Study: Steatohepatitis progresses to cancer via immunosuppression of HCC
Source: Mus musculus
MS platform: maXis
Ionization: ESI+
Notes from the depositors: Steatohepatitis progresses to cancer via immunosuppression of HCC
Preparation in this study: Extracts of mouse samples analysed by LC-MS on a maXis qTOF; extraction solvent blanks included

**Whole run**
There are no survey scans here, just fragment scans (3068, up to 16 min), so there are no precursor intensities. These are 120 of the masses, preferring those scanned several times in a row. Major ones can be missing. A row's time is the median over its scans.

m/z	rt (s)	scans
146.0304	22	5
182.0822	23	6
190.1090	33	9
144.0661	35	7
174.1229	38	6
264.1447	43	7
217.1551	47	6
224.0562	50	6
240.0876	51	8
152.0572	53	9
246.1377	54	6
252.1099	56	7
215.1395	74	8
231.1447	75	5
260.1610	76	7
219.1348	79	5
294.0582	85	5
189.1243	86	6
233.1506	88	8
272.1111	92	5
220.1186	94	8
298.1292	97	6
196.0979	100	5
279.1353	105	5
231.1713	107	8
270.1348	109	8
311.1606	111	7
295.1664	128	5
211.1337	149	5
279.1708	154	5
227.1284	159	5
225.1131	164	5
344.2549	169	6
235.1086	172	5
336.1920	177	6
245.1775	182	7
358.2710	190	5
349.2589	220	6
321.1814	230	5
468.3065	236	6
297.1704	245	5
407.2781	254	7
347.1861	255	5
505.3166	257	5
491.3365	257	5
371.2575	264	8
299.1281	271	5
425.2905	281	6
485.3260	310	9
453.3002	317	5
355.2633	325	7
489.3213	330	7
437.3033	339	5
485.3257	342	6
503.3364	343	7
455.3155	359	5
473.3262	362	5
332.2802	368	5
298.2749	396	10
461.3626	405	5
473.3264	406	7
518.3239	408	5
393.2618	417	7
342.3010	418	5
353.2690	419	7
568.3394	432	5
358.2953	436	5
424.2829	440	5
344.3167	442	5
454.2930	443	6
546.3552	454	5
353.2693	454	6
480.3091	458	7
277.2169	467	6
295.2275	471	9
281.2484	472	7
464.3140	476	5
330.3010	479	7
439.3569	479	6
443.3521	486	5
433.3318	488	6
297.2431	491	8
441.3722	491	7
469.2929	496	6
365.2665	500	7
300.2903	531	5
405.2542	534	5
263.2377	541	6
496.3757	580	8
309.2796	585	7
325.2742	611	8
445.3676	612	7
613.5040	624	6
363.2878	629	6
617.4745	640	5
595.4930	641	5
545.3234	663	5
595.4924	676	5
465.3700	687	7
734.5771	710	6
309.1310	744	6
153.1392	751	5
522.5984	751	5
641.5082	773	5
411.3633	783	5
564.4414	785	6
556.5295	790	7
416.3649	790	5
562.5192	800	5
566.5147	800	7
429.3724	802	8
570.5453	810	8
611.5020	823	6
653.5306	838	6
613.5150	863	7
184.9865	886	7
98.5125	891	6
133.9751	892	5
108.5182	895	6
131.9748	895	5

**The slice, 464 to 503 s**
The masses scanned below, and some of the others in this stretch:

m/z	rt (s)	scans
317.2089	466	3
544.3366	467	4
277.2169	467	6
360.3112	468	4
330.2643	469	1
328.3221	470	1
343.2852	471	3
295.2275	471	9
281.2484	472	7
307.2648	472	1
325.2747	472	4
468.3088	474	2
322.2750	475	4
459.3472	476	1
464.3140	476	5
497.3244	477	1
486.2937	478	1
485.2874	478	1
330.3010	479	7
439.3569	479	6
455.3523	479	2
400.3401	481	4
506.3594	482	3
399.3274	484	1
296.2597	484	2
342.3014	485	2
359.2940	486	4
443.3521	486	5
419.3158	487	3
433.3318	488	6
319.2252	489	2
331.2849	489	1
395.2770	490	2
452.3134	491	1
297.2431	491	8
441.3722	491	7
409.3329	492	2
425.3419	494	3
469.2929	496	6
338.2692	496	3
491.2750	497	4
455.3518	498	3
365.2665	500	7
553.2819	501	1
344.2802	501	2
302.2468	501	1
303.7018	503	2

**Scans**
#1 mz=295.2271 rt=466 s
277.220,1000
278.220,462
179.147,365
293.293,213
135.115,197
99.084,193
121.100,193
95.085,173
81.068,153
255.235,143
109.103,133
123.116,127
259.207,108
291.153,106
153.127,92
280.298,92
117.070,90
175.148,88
The ion is C18H31O3+. This scan alone may not settle the call.

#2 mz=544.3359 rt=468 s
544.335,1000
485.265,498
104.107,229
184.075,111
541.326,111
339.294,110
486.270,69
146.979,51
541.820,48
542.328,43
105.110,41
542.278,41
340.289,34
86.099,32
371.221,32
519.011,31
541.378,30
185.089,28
Probably LPC 18:1, C26H52NO7P, as [M+Na]+. Estimated probability 0.75.
Assigned peaks:
- 104.107 C5H14NO+
- 371.221 C16H36O7P+ (loss of C10H16NNa)
- 485.265 C23H43NaO7P+ (loss of C3H9N)
- 544.335 C26H52NNaO7P+ precursor

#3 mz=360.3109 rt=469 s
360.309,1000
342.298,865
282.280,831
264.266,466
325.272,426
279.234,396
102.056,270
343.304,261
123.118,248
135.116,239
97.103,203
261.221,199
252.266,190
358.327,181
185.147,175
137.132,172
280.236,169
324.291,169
Tentative composition C20H42NO4+.

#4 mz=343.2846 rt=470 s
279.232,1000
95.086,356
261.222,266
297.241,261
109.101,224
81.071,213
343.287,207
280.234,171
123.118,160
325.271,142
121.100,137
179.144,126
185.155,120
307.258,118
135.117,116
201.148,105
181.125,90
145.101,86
The ion is C20H39O4+. Estimated probability 1.00. Class: Fatty Acyls.
Assigned peaks:
- 81.071 C6H9+
- 95.086 C7H11+
- 109.101 C8H13+
- 123.118 C9H15+
- 135.117 C10H15+
- 145.101 C11H13+
- 179.144 C12H19O+
- 185.155 C11H21O2+ (loss of C9H18O2)
- 201.148 C11H21O3+ (loss of C9H18O)
- 261.222 C18H29O+
- 279.232 C18H31O2+
- 297.241 C18H33O3+ (loss of C2H6O)
- 343.287 C20H39O4+ precursor

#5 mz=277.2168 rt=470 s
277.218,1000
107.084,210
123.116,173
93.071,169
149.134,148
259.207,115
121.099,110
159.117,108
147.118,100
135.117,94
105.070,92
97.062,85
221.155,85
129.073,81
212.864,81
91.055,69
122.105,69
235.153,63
The ion is C18H29O2+.

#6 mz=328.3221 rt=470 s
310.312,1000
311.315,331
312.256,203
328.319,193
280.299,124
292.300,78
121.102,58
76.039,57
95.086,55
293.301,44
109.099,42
Likely formula C20H41NO2 ([M+H]+, ion C20H42NO2+). Estimated probability 0.81.
Assigned peaks:
- 76.039 C2H6NO2+
- 95.086 C7H11+
- 121.102 C9H13+
- 280.299 C19H38N+ (loss of CH4O2)
- 292.300 C20H38N+ (loss of 2 H2O)
- 310.312 C20H40NO+ (loss of H2O)
- 328.319 C20H42NO2+ precursor

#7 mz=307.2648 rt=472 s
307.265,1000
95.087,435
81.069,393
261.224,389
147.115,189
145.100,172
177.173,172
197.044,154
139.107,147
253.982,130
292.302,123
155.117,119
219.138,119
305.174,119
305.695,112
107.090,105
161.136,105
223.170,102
Tentative composition C20H35O2+.

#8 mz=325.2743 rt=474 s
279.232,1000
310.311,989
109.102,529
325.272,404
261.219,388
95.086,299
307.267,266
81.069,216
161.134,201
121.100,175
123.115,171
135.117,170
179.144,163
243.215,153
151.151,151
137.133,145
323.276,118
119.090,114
The ion is C20H37O3+. This scan alone may not settle the call.

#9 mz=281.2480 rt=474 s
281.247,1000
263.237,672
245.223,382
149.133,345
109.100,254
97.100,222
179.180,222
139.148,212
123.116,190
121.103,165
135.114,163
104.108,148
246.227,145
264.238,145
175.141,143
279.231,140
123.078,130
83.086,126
The ion is C18H33O2+.

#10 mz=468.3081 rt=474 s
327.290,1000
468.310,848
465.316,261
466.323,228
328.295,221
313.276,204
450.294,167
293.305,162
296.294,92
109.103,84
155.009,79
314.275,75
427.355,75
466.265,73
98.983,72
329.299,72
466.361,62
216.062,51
Level 3: LPE 17:0 | C22H46NO7P | [M+H]+.
Assigned peaks:
- 109.103 C8H13+
- 296.294 C19H38NO+ (loss of C3H9O6P)
- 313.276 C19H37O3+ (loss of C3H10NO4P)
- 327.290 C20H39O3+ (loss of C2H8NO4P)
- 468.310 C22H47NO7P+ precursor

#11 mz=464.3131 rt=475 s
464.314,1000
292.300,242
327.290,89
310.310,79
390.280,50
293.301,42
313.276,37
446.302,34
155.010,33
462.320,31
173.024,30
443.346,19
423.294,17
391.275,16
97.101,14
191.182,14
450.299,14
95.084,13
Tentatively the lipid LPE O-18:2 (C23H46NO6P, [M+H]+). Estimated probability 0.53.
Assigned peaks:
- 97.101 C7H13+
- 155.010 C3H8O5P+
- 292.300 C20H38N+ (loss of C3H9O6P)
- 310.310 C20H40NO+ (loss of C3H7O5P)
- 313.276 C19H37O3+ (loss of C4H10NO3P)
- 327.290 C20H39O3+ (loss of C3H8NO3P)
- 390.280 C20H41NO4P+ (loss of C3H6O2)
- 446.302 C23H45NO5P+ (loss of H2O)
- 450.299 C22H45NO6P+ (loss of CH2)
- 464.314 C23H47NO6P+ precursor

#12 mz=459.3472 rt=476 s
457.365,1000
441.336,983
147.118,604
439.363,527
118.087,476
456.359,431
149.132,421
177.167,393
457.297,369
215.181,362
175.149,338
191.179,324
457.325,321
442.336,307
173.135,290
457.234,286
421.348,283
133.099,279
Tentative composition C29H47O4+. Some main peaks are unassigned, so the spectrum may be mixed.

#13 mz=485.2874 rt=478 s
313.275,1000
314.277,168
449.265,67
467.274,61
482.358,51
[M+H]+ of C22H45O9P. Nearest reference: LPG 16:0; the fit is partial. The spectrum gives chain length, not branching or attachment site.
Assigned peaks:
- 313.275 C19H37O3+ (loss of C3H9O6P)
- 449.265 C22H42O7P+ (loss of 2 H2O)

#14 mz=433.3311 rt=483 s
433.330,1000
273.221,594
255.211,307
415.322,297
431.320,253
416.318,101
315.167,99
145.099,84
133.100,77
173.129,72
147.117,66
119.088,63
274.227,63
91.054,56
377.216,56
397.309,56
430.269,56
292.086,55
The ion is C27H45O4+. Estimated probability 0.99.
Candidates for C27H44O4 [M+H]+, with the chance of each:
- CC1COC(C2(O)OC3CC4C5CCC6CC(O)CCC6(C)C5CCC4(C)C3C2C)C1: 14%
- CC1COC2(OC3CC4C5CCC6CC(O)CCC6(C)C5CCC4(C)C3C2C)C1CO: 11%
- CC1COC2(OC3CC4C5CCC6CC(O)CCC6(C)C5CCC4(C)C3C2C)C(O)C1: 8%
- Barbourgenin, CC1C2C(CC3C4CCC5CC(O)CCC5(C)C4CCC32C)OC12CCC(CO)CO2: 4%
- not listed: 63%
Assigned peaks:
- 91.054 C7H7+
- 147.117 C11H15+
- 255.211 C19H27+ (loss of C8H18O4)
- 273.221 C19H29O+ (loss of C8H16O3)
- 397.309 C27H41O2+ (loss of 2 H2O)
- 415.322 C27H43O3+ (loss of H2O)
- 433.330 C27H45O4+ precursor

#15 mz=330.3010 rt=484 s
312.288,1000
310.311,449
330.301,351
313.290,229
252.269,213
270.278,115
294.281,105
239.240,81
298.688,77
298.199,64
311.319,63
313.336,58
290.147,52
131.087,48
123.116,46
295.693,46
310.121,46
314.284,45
The ion is C19H40NO3+. Estimated probability 0.96.
Assigned peaks:
- 123.116 C9H15+
- 131.087 C10H11+
- 239.240 C16H31O+ (loss of C3H9NO2)
- 252.269 C17H34N+ (loss of C2H6O3)
- 270.278 C17H36NO+ (loss of C2H4O2)
- 294.281 C19H36NO+ (loss of 2 H2O)
- 312.288 C19H38NO2+ (loss of H2O)
- 330.301 C19H40NO3+ precursor

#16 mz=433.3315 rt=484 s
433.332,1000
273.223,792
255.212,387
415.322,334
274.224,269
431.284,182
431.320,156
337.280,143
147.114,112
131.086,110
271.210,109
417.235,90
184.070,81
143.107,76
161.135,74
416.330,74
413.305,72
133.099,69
The ion is C27H45O4+. Estimated probability 0.96.
Candidates for C27H44O4 [M+H]+, with the chance of each:
- CC1COC(C2(O)OC3CC4C5CCC6CC(O)CCC6(C)C5CCC4(C)C3C2C)C1: 14%
- CC1COC2(OC3CC4C5CCC6CC(O)CCC6(C)C5CCC4(C)C3C2C)C(O)C1: 7%
- CC1COC2(OC3CC4C5CCC6CC(O)CCC6(C)C5CCC4(C)C3C2C)C1CO: 7%
- Barbourgenin, CC1C2C(CC3C4CCC5CC(O)CCC5(C)C4CCC32C)OC12CCC(CO)CO2: 7%
- CC1C2C(CC3C4CCC5CC(O)CCC5(C)C4C(O)CC32C)OC12CCC(C)(C)O2: 5%
- not listed: 60%
Assigned peaks:
- 131.086 C10H11+
- 143.107 C8H15O2+
- 255.212 C19H27+ (loss of C8H18O4)
- 273.223 C19H29O+ (loss of C8H16O3)
- 415.322 C27H43O3+ (loss of H2O)
- 433.332 C27H45O4+ precursor

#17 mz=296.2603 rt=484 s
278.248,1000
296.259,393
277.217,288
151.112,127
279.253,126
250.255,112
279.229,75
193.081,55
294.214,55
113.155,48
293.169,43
The ion is C18H34NO2+. Estimated probability 0.97.
Assigned peaks:
- 151.112 C10H15O+ (loss of C8H19NO)
- 250.255 C17H32N+ (loss of CH2O2)
- 278.248 C18H32NO+ (loss of H2O)
- 296.259 C18H34NO2+ precursor

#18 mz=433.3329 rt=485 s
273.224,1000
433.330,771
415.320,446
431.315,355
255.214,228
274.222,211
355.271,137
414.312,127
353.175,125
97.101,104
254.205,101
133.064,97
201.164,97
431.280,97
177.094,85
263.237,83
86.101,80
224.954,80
The ion is C27H45O4+. Estimated probability 0.93.
Candidates for C27H44O4 [M+H]+, with the chance of each:
- CC1COC(C2(O)OC3CC4C5CCC6CC(O)CCC6(C)C5CCC4(C)C3C2C)C1: 19%
- CC1COC2(OC3CC4C5CCC6CC(O)CCC6(C)C5CCC4(C)C3C2C)C(O)C1: 7%
- Barbourgenin, CC1C2C(CC3C4CCC5CC(O)CCC5(C)C4CCC32C)OC12CCC(CO)CO2: 6%
- CC1COC2(OC3CC4C5CCC6CC(O)CCC6(C)C5CCC4(C)C3C2C)C1CO: 5%
- CC1C2C(CC3C4CCC5CC(O)CCC5(C)C4CCC32C)OC12CCC(C)(O)CO2: 4%
- not listed: 59%
Assigned peaks:
- 97.101 C7H13+
- 133.064 C9H9O+
- 201.164 C15H21+
- 263.237 C18H31O+ (loss of C9H14O3)
- 273.224 C19H29O+ (loss of C8H16O3)
- 415.320 C27H43O3+ (loss of H2O)
- 433.330 C27H45O4+ precursor

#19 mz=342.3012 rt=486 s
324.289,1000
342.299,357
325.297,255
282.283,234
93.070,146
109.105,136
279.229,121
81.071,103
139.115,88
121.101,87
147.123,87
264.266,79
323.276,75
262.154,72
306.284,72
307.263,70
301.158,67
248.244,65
The ion is C20H40NO3+. Estimated probability 0.95.
Assigned peaks:
- 81.071 C6H9+
- 93.070 C7H9+
- 121.101 C9H13+
- 307.263 C20H35O2+ (loss of H2O + NH3)
- 324.289 C20H38NO2+ (loss of H2O)
- 342.299 C20H40NO3+ precursor

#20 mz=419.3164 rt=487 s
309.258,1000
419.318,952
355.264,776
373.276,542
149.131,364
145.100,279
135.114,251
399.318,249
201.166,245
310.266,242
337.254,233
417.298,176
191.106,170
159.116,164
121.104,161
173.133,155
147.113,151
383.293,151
Likely formula C26H42O4 ([M+H]+, ion C26H43O4+). Estimated probability 0.92. Class: Steroids and steroid derivatives.
Candidates for C26H42O4 [M+H]+, with the chance of each:
- CCOC(=O)CCC(C)C1CCC2C3CCC4CC(O)CCC4(C)C3CC(=O)C12C (in silico): 17%
- COC(=O)CCC(C)C1CCC2C3CCC4CC(OC)CCC4(C)C3CC(=O)C12C: 6%
- CC(=O)OC1CCC2(C)C(CCC3C2CCC2(C)C(C(C)CCC(=O)O)CCC32)C1: 4%
- COC(=O)CCC(C)C1CCC2C1(C)CCC1C3(C)CCC(O)CC3CC(=O)C12C: 3%
- not listed: 70%
Assigned peaks:
- 145.100 C11H13+
- 173.133 C13H17+
- 191.106 C12H15O2+
- 201.166 C15H21+
- 309.258 C23H33+
- 337.254 C24H33O+
- 355.264 C24H35O2+
- 373.276 C24H37O3+ (loss of C2H6O)
- 383.293 C26H39O2+ (loss of 2 H2O)
- 419.318 C26H43O4+ precursor

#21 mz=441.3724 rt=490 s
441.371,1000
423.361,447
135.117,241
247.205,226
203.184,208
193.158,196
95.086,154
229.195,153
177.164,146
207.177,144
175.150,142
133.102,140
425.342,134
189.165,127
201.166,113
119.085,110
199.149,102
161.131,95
The ion is C30H49O2+. Estimated probability 1.00. Class: Prenol lipids.
Candidates for C30H48O2 [M+H]+, with the chance of each:
- Karounidiol, CC1(CO)CCC2(C)CCC3(C)C4=CCC5C(C)(CCC(O)C5(C)C)C4=CCC3(C)C2C1: 6%
- Soyaspongenol C, CC1(C)C=CC2(C)CCC3(C)C(=CCC4C5(C)CCC(O)C(C)(CO)C5CCC43C)C2C1: 6%
- not listed: 88%
Assigned peaks:
- 95.086 C7H11+
- 119.085 C9H11+
- 133.102 C10H13+
- 135.117 C10H15+
- 177.164 C13H21+
- 189.165 C14H21+
- 193.158 C13H21O+
- 199.149 C15H19+
- 229.195 C17H25+
- 247.205 C17H27O+ (loss of C13H22O)
- 423.361 C30H47O+ (loss of H2O)
- 425.342 C29H45O2+ (loss of CH4)
- 441.371 C30H49O2+ precursor

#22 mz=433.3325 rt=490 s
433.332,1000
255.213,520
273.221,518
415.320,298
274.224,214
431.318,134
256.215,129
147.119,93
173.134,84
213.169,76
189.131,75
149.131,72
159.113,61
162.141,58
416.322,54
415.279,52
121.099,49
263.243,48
Likely formula C27H44O4 ([M+H]+, ion C27H45O4+). Estimated probability 0.93.
Assigned peaks:
- 173.134 C13H17+
- 255.213 C19H27+ (loss of C8H18O4)
- 273.221 C19H29O+ (loss of C8H16O3)
- 415.320 C27H43O3+ (loss of H2O)
- 433.332 C27H45O4+ precursor

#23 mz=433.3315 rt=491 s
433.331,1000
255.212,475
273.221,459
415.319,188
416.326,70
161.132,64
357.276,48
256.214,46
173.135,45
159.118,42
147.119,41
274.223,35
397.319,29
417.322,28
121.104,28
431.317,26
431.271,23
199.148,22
Likely formula C27H44O4 ([M+H]+, ion C27H45O4+). Estimated probability 0.96.
Assigned peaks:
- 159.118 C12H15+
- 161.132 C12H17+
- 199.148 C15H19+
- 255.212 C19H27+ (loss of C8H18O4)
- 273.221 C19H29O+ (loss of C8H16O3)
- 415.319 C27H43O3+ (loss of H2O)
- 433.331 C27H45O4+ precursor

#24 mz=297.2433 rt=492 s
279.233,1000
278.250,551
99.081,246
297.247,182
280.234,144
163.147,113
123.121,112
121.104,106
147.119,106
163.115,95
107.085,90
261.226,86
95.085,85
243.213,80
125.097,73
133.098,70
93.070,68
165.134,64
The ion is C18H33O3+. Estimated probability 1.00. Class: Fatty Acyls.
Assigned peaks:
- 93.070 C7H9+
- 95.085 C7H11+
- 99.081 C6H11O+ (loss of C12H22O2)
- 107.085 C8H11+ (loss of C10H22O3)
- 125.097 C8H13O+ (loss of C10H20O2)
- 243.213 C18H27+ (loss of 3 H2O)
- 279.233 C18H31O2+ (loss of H2O)

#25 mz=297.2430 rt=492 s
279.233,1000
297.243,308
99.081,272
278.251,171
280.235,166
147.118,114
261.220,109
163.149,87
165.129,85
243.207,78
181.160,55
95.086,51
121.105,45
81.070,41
The ion is C18H33O3+. Estimated probability 1.00.
Assigned peaks:
- 81.070 C6H9+
- 95.086 C7H11+
- 99.081 C6H11O+ (loss of C12H22O2)
- 147.118 C11H15+
- 163.149 C12H19+ (loss of C6H14O3)
- 165.129 C11H17O+ (loss of C7H16O2)
- 181.160 C12H21O+ (loss of C6H12O2)
- 261.220 C18H29O+ (loss of 2 H2O)
- 279.233 C18H31O2+ (loss of H2O)
- 297.243 C18H33O3+ precursor

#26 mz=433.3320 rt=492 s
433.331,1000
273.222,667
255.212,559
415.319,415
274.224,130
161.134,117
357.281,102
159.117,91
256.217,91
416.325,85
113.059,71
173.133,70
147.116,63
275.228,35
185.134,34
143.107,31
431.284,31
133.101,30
The ion is C27H45O4+. Estimated probability 1.00.
Assigned peaks:
- 113.059 C6H9O2+
- 133.101 C10H13+
- 143.107 C8H15O2+
- 147.116 C11H15+
- 159.117 C12H15+
- 161.134 C12H17+
- 173.133 C13H17+
- 185.134 C14H17+
- 255.212 C19H27+ (loss of C8H18O4)
- 273.222 C19H29O+ (loss of C8H16O3)
- 357.281 C24H37O2+ (loss of C3H8O2)
- 415.319 C27H43O3+ (loss of H2O)
- 433.331 C27H45O4+ precursor

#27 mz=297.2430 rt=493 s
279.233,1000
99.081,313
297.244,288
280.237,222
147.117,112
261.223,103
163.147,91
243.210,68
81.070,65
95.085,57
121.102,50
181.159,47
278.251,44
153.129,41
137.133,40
The ion is C18H33O3+. Estimated probability 1.00.
Assigned peaks:
- 81.070 C6H9+
- 95.085 C7H11+
- 99.081 C6H11O+ (loss of C12H22O2)
- 121.102 C9H13+ (loss of C9H20O3)
- 137.133 C10H17+ (loss of C8H16O3)
- 147.117 C11H15+
- 153.129 C10H17O+ (loss of C8H16O2)
- 181.159 C12H21O+ (loss of C6H12O2)
- 243.210 C18H27+ (loss of 3 H2O)
- 261.223 C18H29O+ (loss of 2 H2O)
- 279.233 C18H31O2+ (loss of H2O)
- 297.244 C18H33O3+ precursor

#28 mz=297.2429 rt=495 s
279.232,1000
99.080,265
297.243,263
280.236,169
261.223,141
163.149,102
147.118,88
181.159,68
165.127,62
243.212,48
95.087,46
The ion is C18H33O3+. Estimated probability 1.00. Class: Fatty Acyls.
Assigned peaks:
- 95.087 C7H11+
- 99.080 C6H11O+ (loss of C12H22O2)
- 147.118 C11H15+
- 163.149 C12H19+ (loss of C6H14O3)
- 165.127 C11H17O+ (loss of C7H16O2)
- 181.159 C12H21O+ (loss of C6H12O2)
- 243.212 C18H27+ (loss of 3 H2O)
- 261.223 C18H29O+ (loss of 2 H2O)
- 279.232 C18H31O2+ (loss of H2O)
- 297.243 C18H33O3+ precursor

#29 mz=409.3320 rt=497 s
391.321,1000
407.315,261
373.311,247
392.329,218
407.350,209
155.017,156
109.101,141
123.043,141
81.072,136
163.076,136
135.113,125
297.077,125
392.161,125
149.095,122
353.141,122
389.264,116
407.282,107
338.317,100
The ion is C25H45O4+. Estimated probability 0.91.
Assigned peaks:
- 109.101 C8H13+
- 123.043 C7H7O2+
- 163.076 C10H11O2+
- 373.311 C25H41O2+ (loss of 2 H2O)
- 391.321 C25H43O3+ (loss of H2O)

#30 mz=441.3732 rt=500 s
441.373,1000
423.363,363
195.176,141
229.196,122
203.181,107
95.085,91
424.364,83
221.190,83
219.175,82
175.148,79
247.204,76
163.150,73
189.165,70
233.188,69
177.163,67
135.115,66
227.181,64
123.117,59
Level 3: C30H48O2 | [M+H]+ | Soyaspongenol C or isomer | CC1(C)C=CC2(C)CCC3(C)C(=CCC4C5(C)CCC(O)C(C)(CO)C5CCC43C)C2C1. Belongs to Prenol lipids.
Assigned peaks:
- 95.085 C7H11+
- 123.117 C9H15+
- 163.150 C12H19+
- 175.148 C13H19+
- 177.163 C13H21+
- 189.165 C14H21+
- 203.181 C15H23+
- 219.175 C15H23O+
- 221.190 C15H25O+
- 227.181 C17H23+
- 229.196 C17H25+
- 423.363 C30H47O+ (loss of H2O)
- 441.373 C30H49O2+ precursor

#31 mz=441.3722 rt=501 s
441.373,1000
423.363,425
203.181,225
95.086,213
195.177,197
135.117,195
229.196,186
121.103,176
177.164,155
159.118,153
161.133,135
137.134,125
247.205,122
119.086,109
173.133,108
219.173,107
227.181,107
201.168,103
The ion is C30H49O2+. Estimated probability 1.00. Class: Prenol lipids.
Assigned peaks:
- 95.086 C7H11+
- 119.086 C9H11+
- 121.103 C9H13+
- 135.117 C10H15+
- 159.118 C12H15+
- 161.133 C12H17+
- 173.133 C13H17+
- 177.164 C13H21+
- 203.181 C15H23+
- 219.173 C15H23O+
- 227.181 C17H23+
- 229.196 C17H25+
- 247.205 C17H27O+ (loss of C13H22O)
- 423.363 C30H47O+ (loss of H2O)
- 441.373 C30H49O2+ precursor

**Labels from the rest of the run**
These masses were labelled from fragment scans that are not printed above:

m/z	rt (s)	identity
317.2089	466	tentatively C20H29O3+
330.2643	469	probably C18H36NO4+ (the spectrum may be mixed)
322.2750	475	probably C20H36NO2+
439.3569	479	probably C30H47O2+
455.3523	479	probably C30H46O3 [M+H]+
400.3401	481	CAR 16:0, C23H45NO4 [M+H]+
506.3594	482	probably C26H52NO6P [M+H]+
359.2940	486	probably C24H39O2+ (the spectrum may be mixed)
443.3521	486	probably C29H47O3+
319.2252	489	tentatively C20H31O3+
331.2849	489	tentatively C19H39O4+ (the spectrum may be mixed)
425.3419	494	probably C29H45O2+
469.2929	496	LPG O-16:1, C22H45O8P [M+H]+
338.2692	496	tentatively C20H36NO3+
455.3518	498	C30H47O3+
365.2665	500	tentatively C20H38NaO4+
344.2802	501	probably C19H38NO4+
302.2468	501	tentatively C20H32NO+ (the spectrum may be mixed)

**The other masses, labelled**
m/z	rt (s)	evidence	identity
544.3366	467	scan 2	likely LPC 18:1, C26H52NO7P [M+Na]+
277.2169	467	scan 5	probably C18H29O2+
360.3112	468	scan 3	tentatively C20H42NO4+
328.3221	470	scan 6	probably C20H41NO2 [M+H]+
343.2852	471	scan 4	C20H39O4+
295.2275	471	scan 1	probably C18H31O3+
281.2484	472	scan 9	probably C18H33O2+
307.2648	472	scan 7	tentatively C20H35O2+
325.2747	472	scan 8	probably C20H37O3+
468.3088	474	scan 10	LPE 17:0, C22H46NO7P [M+H]+
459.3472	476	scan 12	tentatively C29H47O4+ (the spectrum may be mixed)
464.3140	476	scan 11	tentatively LPE O-18:2, C23H46NO6P [M+H]+
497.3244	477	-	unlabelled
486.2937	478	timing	probably [M+Na]+ of the molecule that gives 464.3140 (tentatively LPE O-18:2)
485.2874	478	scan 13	tentatively LPG 16:0 or an isomer, C22H45O9P [M+H]+
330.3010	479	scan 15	C19H40NO3+
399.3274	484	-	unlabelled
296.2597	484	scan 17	C18H34NO2+
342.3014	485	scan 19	C20H40NO3+
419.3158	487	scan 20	probably C26H42O4 [M+H]+
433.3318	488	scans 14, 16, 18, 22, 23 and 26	probably C27H44O4 [M+H]+
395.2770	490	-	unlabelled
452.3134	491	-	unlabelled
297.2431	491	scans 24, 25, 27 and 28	C18H33O3+
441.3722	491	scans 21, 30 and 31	tentatively Soyaspongenol C or an isomer, C30H48O2 [M+H]+
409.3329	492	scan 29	C25H45O4+
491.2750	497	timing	probably [M+Na]+ of the molecule that gives 469.2929 (LPG O-16:1)
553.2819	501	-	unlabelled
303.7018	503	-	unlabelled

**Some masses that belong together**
- At 476 s, 2 masses probably come from one molecule, tentatively LPE O-18:2 (C23H46NO6P): 464.3140 [M+H]+ and 486.2937 [M+Na]+.
- At 496 s, 2 masses probably come from one molecule, LPG O-16:1 (C22H45O8P): 469.2929 [M+H]+ and 491.2750 [M+Na]+.